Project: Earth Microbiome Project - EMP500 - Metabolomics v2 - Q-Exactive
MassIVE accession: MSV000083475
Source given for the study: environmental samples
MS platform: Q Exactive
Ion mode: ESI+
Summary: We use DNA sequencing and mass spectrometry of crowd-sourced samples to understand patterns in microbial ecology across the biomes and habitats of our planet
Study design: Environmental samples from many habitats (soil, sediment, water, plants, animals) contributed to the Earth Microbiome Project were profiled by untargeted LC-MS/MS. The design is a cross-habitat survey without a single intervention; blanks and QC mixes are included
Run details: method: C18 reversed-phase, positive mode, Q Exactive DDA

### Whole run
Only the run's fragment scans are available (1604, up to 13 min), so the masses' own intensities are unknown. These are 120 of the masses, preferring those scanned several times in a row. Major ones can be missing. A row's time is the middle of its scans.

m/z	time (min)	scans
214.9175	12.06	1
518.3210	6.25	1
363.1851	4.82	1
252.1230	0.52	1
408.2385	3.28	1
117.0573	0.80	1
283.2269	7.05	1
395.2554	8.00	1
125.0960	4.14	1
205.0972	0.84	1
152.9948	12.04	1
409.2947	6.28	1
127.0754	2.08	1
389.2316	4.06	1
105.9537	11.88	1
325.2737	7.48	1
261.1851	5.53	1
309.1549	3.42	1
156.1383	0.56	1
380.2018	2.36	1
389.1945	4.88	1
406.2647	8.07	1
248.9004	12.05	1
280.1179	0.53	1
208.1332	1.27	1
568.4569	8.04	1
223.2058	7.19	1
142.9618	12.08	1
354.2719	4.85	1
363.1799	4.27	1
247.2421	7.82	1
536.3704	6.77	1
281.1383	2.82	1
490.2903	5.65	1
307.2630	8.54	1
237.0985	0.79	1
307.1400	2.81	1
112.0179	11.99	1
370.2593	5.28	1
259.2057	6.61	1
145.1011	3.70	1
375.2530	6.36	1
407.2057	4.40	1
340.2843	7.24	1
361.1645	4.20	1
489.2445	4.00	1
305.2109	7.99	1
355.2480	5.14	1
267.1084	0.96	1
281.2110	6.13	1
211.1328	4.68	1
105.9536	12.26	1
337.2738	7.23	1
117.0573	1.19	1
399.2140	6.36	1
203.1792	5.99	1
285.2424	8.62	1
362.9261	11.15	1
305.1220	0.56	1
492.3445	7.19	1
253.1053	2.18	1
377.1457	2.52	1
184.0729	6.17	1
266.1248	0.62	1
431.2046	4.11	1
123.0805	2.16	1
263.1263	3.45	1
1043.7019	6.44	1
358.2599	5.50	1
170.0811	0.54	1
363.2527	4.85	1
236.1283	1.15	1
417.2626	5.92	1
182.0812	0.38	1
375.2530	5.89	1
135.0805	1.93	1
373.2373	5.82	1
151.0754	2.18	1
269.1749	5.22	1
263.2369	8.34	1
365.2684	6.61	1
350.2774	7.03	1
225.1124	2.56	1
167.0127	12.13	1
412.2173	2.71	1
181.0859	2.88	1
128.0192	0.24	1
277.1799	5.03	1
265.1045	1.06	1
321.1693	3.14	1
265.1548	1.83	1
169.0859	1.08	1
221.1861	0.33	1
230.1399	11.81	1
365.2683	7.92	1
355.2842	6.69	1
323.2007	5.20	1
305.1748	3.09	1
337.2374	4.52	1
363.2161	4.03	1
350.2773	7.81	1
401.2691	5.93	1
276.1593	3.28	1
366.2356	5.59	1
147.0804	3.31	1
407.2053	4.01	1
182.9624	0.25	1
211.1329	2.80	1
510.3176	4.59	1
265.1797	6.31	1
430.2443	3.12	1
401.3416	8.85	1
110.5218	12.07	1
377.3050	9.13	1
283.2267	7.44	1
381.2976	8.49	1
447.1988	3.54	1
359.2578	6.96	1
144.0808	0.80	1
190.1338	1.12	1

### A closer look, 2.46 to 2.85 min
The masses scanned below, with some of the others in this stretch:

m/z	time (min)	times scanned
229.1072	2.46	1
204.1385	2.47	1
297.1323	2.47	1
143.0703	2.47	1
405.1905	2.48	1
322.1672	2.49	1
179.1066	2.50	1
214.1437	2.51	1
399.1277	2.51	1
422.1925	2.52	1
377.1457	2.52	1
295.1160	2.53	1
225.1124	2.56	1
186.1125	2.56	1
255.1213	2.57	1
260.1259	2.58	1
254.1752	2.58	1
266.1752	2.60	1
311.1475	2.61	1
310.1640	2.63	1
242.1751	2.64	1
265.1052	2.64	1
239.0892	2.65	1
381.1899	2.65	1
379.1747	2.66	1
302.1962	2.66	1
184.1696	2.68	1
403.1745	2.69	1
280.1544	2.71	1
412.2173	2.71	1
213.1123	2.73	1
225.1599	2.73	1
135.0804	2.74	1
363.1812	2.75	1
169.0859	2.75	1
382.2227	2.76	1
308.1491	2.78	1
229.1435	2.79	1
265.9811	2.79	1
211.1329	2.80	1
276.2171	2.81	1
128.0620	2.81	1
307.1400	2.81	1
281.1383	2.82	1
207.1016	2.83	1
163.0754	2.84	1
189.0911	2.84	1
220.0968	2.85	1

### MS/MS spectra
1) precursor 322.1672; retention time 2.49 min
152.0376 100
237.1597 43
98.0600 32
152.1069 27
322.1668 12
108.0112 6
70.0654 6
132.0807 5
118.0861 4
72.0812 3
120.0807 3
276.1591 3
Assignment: By mass alone: 152.1069 C9H14NO+, 132.0807 C9H10N+, 98.0600 C5H8NO+, 70.0654 C4H8N+.

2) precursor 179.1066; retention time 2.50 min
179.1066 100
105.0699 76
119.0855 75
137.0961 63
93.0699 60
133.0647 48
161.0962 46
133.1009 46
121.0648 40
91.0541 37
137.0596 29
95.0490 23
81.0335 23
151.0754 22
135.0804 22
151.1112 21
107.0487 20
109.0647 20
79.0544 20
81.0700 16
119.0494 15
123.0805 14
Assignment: The ion is C11H15O2+. Confidence 1.00.
Fragment ions:
- 179.1066 C11H15O2+ (precursor)
- 161.0962 C11H13O+
- 151.1112 C10H15O+
- 151.0754 C9H11O2+
- 137.0961 C9H13O+
- 137.0596 C8H9O2+
- 133.0647 C9H9O+
- 123.0805 C8H11O+
- 121.0648 C8H9O+
- 119.0855 C9H11+
- 119.0494 C8H7O+
- 109.0647 C7H9O+
- 107.0487 C7H7O+
- 105.0699 C8H9+
- 95.0490 C6H7O+
- 93.0699 C7H9+
- 91.0541 C7H7+
- 81.0700 C6H9+
- 81.0335 C5H5O+
- 79.0544 C6H7+

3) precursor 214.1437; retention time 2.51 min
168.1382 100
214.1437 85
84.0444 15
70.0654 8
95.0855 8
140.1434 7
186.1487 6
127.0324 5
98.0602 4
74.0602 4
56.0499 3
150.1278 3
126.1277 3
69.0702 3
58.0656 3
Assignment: The ion is C11H20NO3+. Confidence 1.00.
Fragment ions:
- 214.1437 C11H20NO3+ (precursor)
- 186.1487 C10H20NO2+
- 168.1382 C10H18NO+
- 140.1434 C9H18N+
- 95.0855 C7H11+
- 84.0444 C4H6NO+
- 70.0654 C4H8N+

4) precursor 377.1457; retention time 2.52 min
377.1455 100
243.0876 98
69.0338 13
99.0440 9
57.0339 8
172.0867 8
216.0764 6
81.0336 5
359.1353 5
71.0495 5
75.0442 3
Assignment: Level 2: Riboflavin | C17H20N4O6 | [M+H]+ | Cc1cc2nc3c(O)nc(=O)nc-3n(CC(O)C(O)C(O)CO)c2cc1C.
Fragment ions:
- 377.1455 C17H21N4O6+ (precursor)
- 359.1353 C17H19N4O5+
- 243.0876 C12H11N4O2+ (*n1c2nc(=O)nc(O)c-2nc2cc(C)c(C)cc21)
- 216.0764 C11H10N3O2+
- 172.0867 C10H10N3+
- 99.0440 C5H7O2+
- 81.0336 C5H5O+
- 75.0442 C3H7O2+
- 71.0495 C4H7O+
- 69.0338 C4H5O+
- 57.0339 C3H5O+

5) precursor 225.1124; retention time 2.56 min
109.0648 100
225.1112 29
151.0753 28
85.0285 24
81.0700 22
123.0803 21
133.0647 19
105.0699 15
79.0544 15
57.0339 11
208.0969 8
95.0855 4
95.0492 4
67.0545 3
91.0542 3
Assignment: The ion is C12H17O4+. Confidence 0.99.
Fragment ions:
- 225.1112 C12H17O4+ (precursor)
- 151.0753 C9H11O2+
- 133.0647 C9H9O+
- 123.0803 C8H11O+
- 109.0648 C7H9O+
- 105.0699 C8H9+
- 85.0285 C4H5O2+
- 81.0700 C6H9+
- 79.0544 C6H7+
- 57.0339 C3H5O+

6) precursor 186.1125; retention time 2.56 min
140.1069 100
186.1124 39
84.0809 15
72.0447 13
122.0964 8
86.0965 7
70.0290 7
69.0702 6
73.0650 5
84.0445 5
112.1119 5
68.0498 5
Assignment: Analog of 2-methyl-2-(piperidin-1-yl)propanoic acid (CC(C)(C(=O)O)N1CCCCC1); mass difference +13.9793, +O -H2. Formula C9H15NO3, [M+H]+. Likely change: CH2 oxidized to a carbonyl. The formula is firmer than the structure.
Fragment ions:
- 186.1124 C9H16NO3+ (precursor)
- 140.1069 C8H14NO+
- 86.0965 C5H12N+
- 84.0809 C5H10N+
- 84.0445 C4H6NO+
- 72.0447 C3H6NO+
- 70.0290 C3H4NO+
- 69.0702 C5H9+

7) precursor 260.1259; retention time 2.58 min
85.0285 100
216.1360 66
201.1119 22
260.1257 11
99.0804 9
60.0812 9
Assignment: Ion formula probably C13H19NNaO3+. Confidence 0.55.
Fragment ions:
- 260.1257 C13H19NNaO3+ (precursor)
- 216.1360 C12H19NNaO+
- 201.1119 C11H16NNaO+•
- 99.0804 C6H11O+
- 85.0285 C4H5O2+
- 60.0812 C3H10N+

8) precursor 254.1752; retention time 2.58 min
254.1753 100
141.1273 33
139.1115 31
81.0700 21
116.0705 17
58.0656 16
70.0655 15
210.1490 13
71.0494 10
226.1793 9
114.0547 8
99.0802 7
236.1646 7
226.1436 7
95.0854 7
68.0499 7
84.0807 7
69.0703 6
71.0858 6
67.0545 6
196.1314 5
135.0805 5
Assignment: The ion is C14H24NO3+. Confidence 0.98.
Fragment ions:
- 254.1753 C14H24NO3+ (precursor)
- 236.1646 C14H22NO2+
- 226.1793 C13H24NO2+
- 226.1436 C12H20NO3+
- 210.1490 C12H20NO2+
- 141.1273 C9H17O+
- 139.1115 C9H15O+
- 116.0705 C5H10NO2+
- 114.0547 C5H8NO2+
- 99.0802 C6H11O+
- 95.0854 C7H11+
- 84.0807 C5H10N+
- 81.0700 C6H9+
- 71.0858 C5H11+
- 71.0494 C4H7O+
- 70.0655 C4H8N+
- 69.0703 C5H9+
- 68.0499 C4H6N+
- 67.0545 C5H7+
- 58.0656 C3H8N+

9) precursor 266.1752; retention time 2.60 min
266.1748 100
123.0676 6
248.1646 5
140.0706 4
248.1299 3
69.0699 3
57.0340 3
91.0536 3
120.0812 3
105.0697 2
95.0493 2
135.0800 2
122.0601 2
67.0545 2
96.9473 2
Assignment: The ion is C15H24NO3+. Confidence 0.99.
Fragment ions:
- 266.1748 C15H24NO3+ (precursor)
- 248.1646 C15H22NO2+
- 140.0706 C7H10NO2+
- 123.0676 C7H9NO+•
- 122.0601 C7H8NO+
- 120.0812 C8H10N+
- 105.0697 C8H9+
- 95.0493 C6H7O+
- 91.0536 C7H7+
- 69.0699 C5H9+
- 67.0545 C5H7+
- 57.0340 C3H5O+

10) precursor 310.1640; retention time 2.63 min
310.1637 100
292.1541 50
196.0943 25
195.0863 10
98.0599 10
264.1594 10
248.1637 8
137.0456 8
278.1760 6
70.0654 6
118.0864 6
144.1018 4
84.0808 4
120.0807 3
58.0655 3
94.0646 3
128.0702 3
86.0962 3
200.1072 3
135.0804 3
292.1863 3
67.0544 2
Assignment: Ion formula probably C16H24NO5+. A better scan would help confirm this. Confidence 0.54.
Fragment ions:
- 310.1637 C16H24NO5+ (precursor)
- 292.1541 C16H22NO4+
- 264.1594 C15H22NO3+
- 248.1637 C15H22NO2+
- 200.1072 C13H14NO+
- 144.1018 C7H14NO2+
- 128.0702 C6H10NO2+
- 120.0807 C8H10N+
- 118.0864 C5H12NO2+
- 98.0599 C5H8NO+
- 94.0646 C6H8N+
- 86.0962 C5H12N+
- 84.0808 C5H10N+
- 70.0654 C4H8N+
- 67.0544 C5H7+
- 58.0655 C3H8N+

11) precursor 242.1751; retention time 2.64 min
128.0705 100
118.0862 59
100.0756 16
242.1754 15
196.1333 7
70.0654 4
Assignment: Likely formula C13H23NO3 ([M+H]+, ion C13H24NO3+). Confidence 0.79.
Fragment ions:
- 242.1754 C13H24NO3+ (precursor)
- 196.1333 C11H18NO2+
- 128.0705 C6H10NO2+
- 118.0862 C5H12NO2+
- 100.0756 C5H10NO+
- 70.0654 C4H8N+

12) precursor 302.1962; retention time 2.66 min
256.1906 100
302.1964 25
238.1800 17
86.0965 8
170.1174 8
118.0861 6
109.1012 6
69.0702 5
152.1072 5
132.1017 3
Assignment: Likely formula C15H27NO5 ([M+H]+, ion C15H28NO5+). Confidence 0.92.
Fragment ions:
- 302.1964 C15H28NO5+ (precursor)
- 256.1906 C14H26NO3+
- 238.1800 C14H24NO2+
- 170.1174 C9H16NO2+
- 152.1072 C9H14NO+
- 118.0861 C5H12NO2+
- 109.1012 C8H13+
- 86.0965 C5H12N+
- 69.0702 C5H9+

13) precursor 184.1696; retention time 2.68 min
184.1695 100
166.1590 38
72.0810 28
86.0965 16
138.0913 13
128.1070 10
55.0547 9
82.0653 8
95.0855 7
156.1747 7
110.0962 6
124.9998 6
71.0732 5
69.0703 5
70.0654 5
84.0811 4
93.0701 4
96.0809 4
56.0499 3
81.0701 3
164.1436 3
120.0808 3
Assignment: The ion is C11H22NO+. Confidence 0.98.
Fragment ions:
- 184.1695 C11H22NO+ (precursor)
- 166.1590 C11H20N+
- 156.1747 C10H22N+
- 128.1070 C7H14NO+
- 110.0962 C7H12N+
- 96.0809 C6H10N+
- 95.0855 C7H11+
- 93.0701 C7H9+
- 86.0965 C5H12N+
- 84.0811 C5H10N+
- 82.0653 C5H8N+
- 81.0701 C6H9+
- 72.0810 C4H10N+
- 70.0654 C4H8N+
- 69.0703 C5H9+
- 56.0499 C3H6N+
- 55.0547 C4H7+

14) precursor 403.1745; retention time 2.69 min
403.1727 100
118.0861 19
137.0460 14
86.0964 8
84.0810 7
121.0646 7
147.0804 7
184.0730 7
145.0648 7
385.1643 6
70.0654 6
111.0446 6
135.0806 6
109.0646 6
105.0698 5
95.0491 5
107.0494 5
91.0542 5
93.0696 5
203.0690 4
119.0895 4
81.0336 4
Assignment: Precursor loses H2O to 385.1643. By mass alone: 137.0460 C5H5N4O+, 121.0646 C8H9O+, 118.0861 C5H12NO2+, 109.0646 C7H9O+, 107.0494 C7H7O+, 105.0698 C8H9+, 95.0491 C6H7O+, 93.0696 C7H9+, 91.0542 C7H7+, 86.0964 C5H12N+, 84.0810 C5H10N+, 81.0336 C5H5O+, 70.0654 C4H8N+.

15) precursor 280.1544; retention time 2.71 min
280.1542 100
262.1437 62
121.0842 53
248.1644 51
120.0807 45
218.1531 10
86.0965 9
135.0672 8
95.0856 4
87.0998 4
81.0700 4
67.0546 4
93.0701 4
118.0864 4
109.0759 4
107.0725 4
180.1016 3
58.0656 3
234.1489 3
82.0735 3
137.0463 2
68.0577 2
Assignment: The ion is C15H22NO4+. Confidence 0.99.
Fragment ions:
- 280.1542 C15H22NO4+ (precursor)
- 262.1437 C15H20NO3+
- 234.1489 C14H20NO2+
- 218.1531 C14H20NO+
- 180.1016 C10H14NO2+
- 120.0807 C8H10N+
- 118.0864 C5H12NO2+
- 95.0856 C7H11+
- 93.0701 C7H9+
- 86.0965 C5H12N+
- 81.0700 C6H9+
- 67.0546 C5H7+
- 58.0656 C3H8N+

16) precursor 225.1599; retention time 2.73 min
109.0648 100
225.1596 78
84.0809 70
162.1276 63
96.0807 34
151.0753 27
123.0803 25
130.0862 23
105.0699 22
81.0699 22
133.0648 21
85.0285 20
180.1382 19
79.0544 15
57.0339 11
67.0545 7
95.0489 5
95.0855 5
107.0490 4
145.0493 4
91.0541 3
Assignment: Ion formula probably C12H21N2O2+. Confidence 0.78.
Fragment ions:
- 225.1596 C12H21N2O2+ (precursor)
- 180.1382 C11H18NO+
- 162.1276 C11H16N+
- 151.0753 C9H11O2+
- 133.0648 C9H9O+
- 130.0862 C6H12NO2+
- 123.0803 C8H11O+
- 109.0648 C7H9O+
- 107.0490 C7H7O+
- 105.0699 C8H9+
- 96.0807 C6H10N+
- 95.0855 C7H11+
- 95.0489 C6H7O+
- 85.0285 C4H5O2+
- 84.0809 C5H10N+
- 81.0699 C6H9+
- 79.0544 C6H7+
- 67.0545 C5H7+
- 57.0339 C3H5O+

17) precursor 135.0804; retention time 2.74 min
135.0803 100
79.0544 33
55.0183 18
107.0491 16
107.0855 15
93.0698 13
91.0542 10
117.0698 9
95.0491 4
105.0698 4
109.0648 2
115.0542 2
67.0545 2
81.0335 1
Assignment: The ion is C9H11O+. Confidence 1.00.
Fragment ions:
- 117.0698 C9H9+
- 109.0648 C7H9O+
- 107.0855 C8H11+
- 107.0491 C7H7O+
- 105.0698 C8H9+
- 95.0491 C6H7O+
- 93.0698 C7H9+
- 91.0542 C7H7+
- 81.0335 C5H5O+
- 79.0544 C6H7+
- 67.0545 C5H7+
- 55.0183 C3H3O+

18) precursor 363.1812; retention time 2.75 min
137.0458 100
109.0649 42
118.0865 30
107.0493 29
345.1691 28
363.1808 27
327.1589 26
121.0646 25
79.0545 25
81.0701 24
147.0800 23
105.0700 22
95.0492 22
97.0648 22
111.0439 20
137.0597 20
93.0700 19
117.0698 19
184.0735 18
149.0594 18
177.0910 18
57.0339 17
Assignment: Precursor loses 2 H2O to 327.1589. By mass alone: 147.0800 C10H11O+, 137.0597 C8H9O2+, 137.0458 C5H5N4O+, 121.0646 C8H9O+, 118.0865 C5H12NO2+, 117.0698 C9H9+, 111.0439 C6H7O2+, 109.0649 C7H9O+, 107.0493 C7H7O+, 105.0700 C8H9+, 97.0648 C6H9O+, 95.0492 C6H7O+, 93.0700 C7H9+, 81.0701 C6H9+, 79.0545 C6H7+, 57.0339 C3H5O+. Tentative formulas, best first: C21H23N4O2+, score 0.31.

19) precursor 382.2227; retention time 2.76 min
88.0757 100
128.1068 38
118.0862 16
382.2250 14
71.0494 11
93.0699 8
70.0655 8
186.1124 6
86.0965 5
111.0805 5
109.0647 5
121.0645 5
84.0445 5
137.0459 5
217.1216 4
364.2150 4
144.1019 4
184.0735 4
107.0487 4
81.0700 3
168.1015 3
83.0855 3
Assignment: Likely formula C20H31NO6 ([M+H]+, ion C20H32NO6+). Confidence 0.78.
Fragment ions:
- 382.2250 C20H32NO6+ (precursor)
- 217.1216 C14H17O2+
- 186.1124 C9H16NO3+
- 128.1068 C7H14NO+
- 121.0645 C8H9O+
- 118.0862 C5H12NO2+
- 111.0805 C7H11O+
- 109.0647 C7H9O+
- 93.0699 C7H9+
- 88.0757 C4H10NO+
- 86.0965 C5H12N+
- 84.0445 C4H6NO+
- 71.0494 C4H7O+
- 70.0655 C4H8N+

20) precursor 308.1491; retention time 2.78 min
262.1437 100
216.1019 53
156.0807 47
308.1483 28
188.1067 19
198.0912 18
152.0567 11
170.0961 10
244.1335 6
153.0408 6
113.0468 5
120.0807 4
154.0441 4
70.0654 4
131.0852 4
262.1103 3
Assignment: Likely formula C16H21NO5 ([M+H]+, ion C16H22NO5+). Confidence 0.89.
Fragment ions:
- 308.1483 C16H22NO5+ (precursor)
- 262.1437 C15H20NO3+
- 244.1335 C15H18NO2+
- 216.1019 C13H14NO2+
- 198.0912 C13H12NO+
- 188.1067 C12H14NO+
- 170.0961 C12H12N+
- 156.0807 C11H10N+
- 120.0807 C8H10N+

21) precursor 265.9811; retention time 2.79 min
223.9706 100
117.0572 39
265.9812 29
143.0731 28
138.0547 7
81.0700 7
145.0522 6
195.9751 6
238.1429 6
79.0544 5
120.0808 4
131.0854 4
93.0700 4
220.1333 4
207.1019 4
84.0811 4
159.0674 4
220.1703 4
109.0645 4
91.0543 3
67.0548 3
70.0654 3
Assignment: Ion formula probably C11H9BrNO2+. Confidence 0.87.
Fragment ions:
- 265.9812 C11H9BrNO2+ (precursor)
- 223.9706 C9H7BrNO+
- 195.9751 C8H7BrN+
- 143.0731 C10H9N+•
- 138.0547 C7H8NO2+
- 117.0572 C8H7N+•
- 79.0544 C6H7+

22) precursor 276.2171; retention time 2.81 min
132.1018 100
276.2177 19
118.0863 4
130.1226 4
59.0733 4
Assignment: Ion formula probably C14H30NO4+. Confidence 0.71.
Fragment ions:
- 276.2177 C14H30NO4+ (precursor)
- 132.1018 C6H14NO2+
- 118.0863 C5H12NO2+

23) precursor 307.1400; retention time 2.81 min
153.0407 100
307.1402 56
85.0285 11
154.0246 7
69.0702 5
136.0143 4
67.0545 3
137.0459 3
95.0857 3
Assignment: Tentative formulas, best first: C14H19N4O4+, score 0.72. If right, neutral C14H18N4O4, [M+H]+. Under C14H19N4O4+: fragment formulas: 154.0246 C5H4N3O3+, 153.0407 C5H5N4O2+, 85.0285 C4H5O2+, 69.0702 C5H9+.

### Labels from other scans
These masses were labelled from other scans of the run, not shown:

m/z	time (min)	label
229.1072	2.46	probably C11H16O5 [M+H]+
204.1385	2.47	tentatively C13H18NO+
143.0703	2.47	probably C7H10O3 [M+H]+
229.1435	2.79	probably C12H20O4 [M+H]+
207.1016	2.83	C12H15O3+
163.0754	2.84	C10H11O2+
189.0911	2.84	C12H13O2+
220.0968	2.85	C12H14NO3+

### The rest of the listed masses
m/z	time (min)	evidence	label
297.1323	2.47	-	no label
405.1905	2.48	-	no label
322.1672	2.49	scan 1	no label
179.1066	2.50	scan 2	C11H15O2+
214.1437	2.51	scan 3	C11H20NO3+
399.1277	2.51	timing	probably [M+Na]+ of the molecule that gives 377.1457 (putatively Riboflavin)
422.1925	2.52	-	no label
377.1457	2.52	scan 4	putatively Riboflavin, C17H20N4O6 [M+H]+
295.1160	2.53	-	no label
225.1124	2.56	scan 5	C12H17O4+
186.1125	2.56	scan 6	probably C9H15NO3 [M+H]+
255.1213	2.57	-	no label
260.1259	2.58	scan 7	tentatively C13H19NNaO3+
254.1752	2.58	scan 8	C14H24NO3+
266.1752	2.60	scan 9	C15H24NO3+
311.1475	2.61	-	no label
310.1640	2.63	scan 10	tentatively C16H24NO5+
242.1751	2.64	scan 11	probably C13H23NO3 [M+H]+
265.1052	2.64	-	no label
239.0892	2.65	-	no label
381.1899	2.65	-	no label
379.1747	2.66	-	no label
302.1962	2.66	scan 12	probably C15H27NO5 [M+H]+
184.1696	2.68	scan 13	C11H22NO+
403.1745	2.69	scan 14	no label
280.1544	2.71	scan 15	C15H22NO4+
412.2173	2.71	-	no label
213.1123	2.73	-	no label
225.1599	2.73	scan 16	tentatively C12H21N2O2+
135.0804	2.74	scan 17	C9H11O+
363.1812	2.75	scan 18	no label
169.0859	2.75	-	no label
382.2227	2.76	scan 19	probably C20H31NO6 [M+H]+
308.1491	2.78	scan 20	probably C16H21NO5 [M+H]+
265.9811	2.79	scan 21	tentatively C11H9BrNO2+
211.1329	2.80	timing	probably [M+H-H2O]+ of the molecule that gives 229.1435 (C12H20O4)
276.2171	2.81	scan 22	tentatively C14H30NO4+
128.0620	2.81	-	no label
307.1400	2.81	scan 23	no label
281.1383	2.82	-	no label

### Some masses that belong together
- At 2.52 min, 2 masses probably come from one molecule, putatively Riboflavin (C17H20N4O6): 377.1457 [M+H]+ and 399.1277 [M+Na]+.
- At 2.79 min, 2 masses probably come from one molecule, C12H20O4: 229.1435 [M+H]+ and 211.1329 [M+H-H2O]+.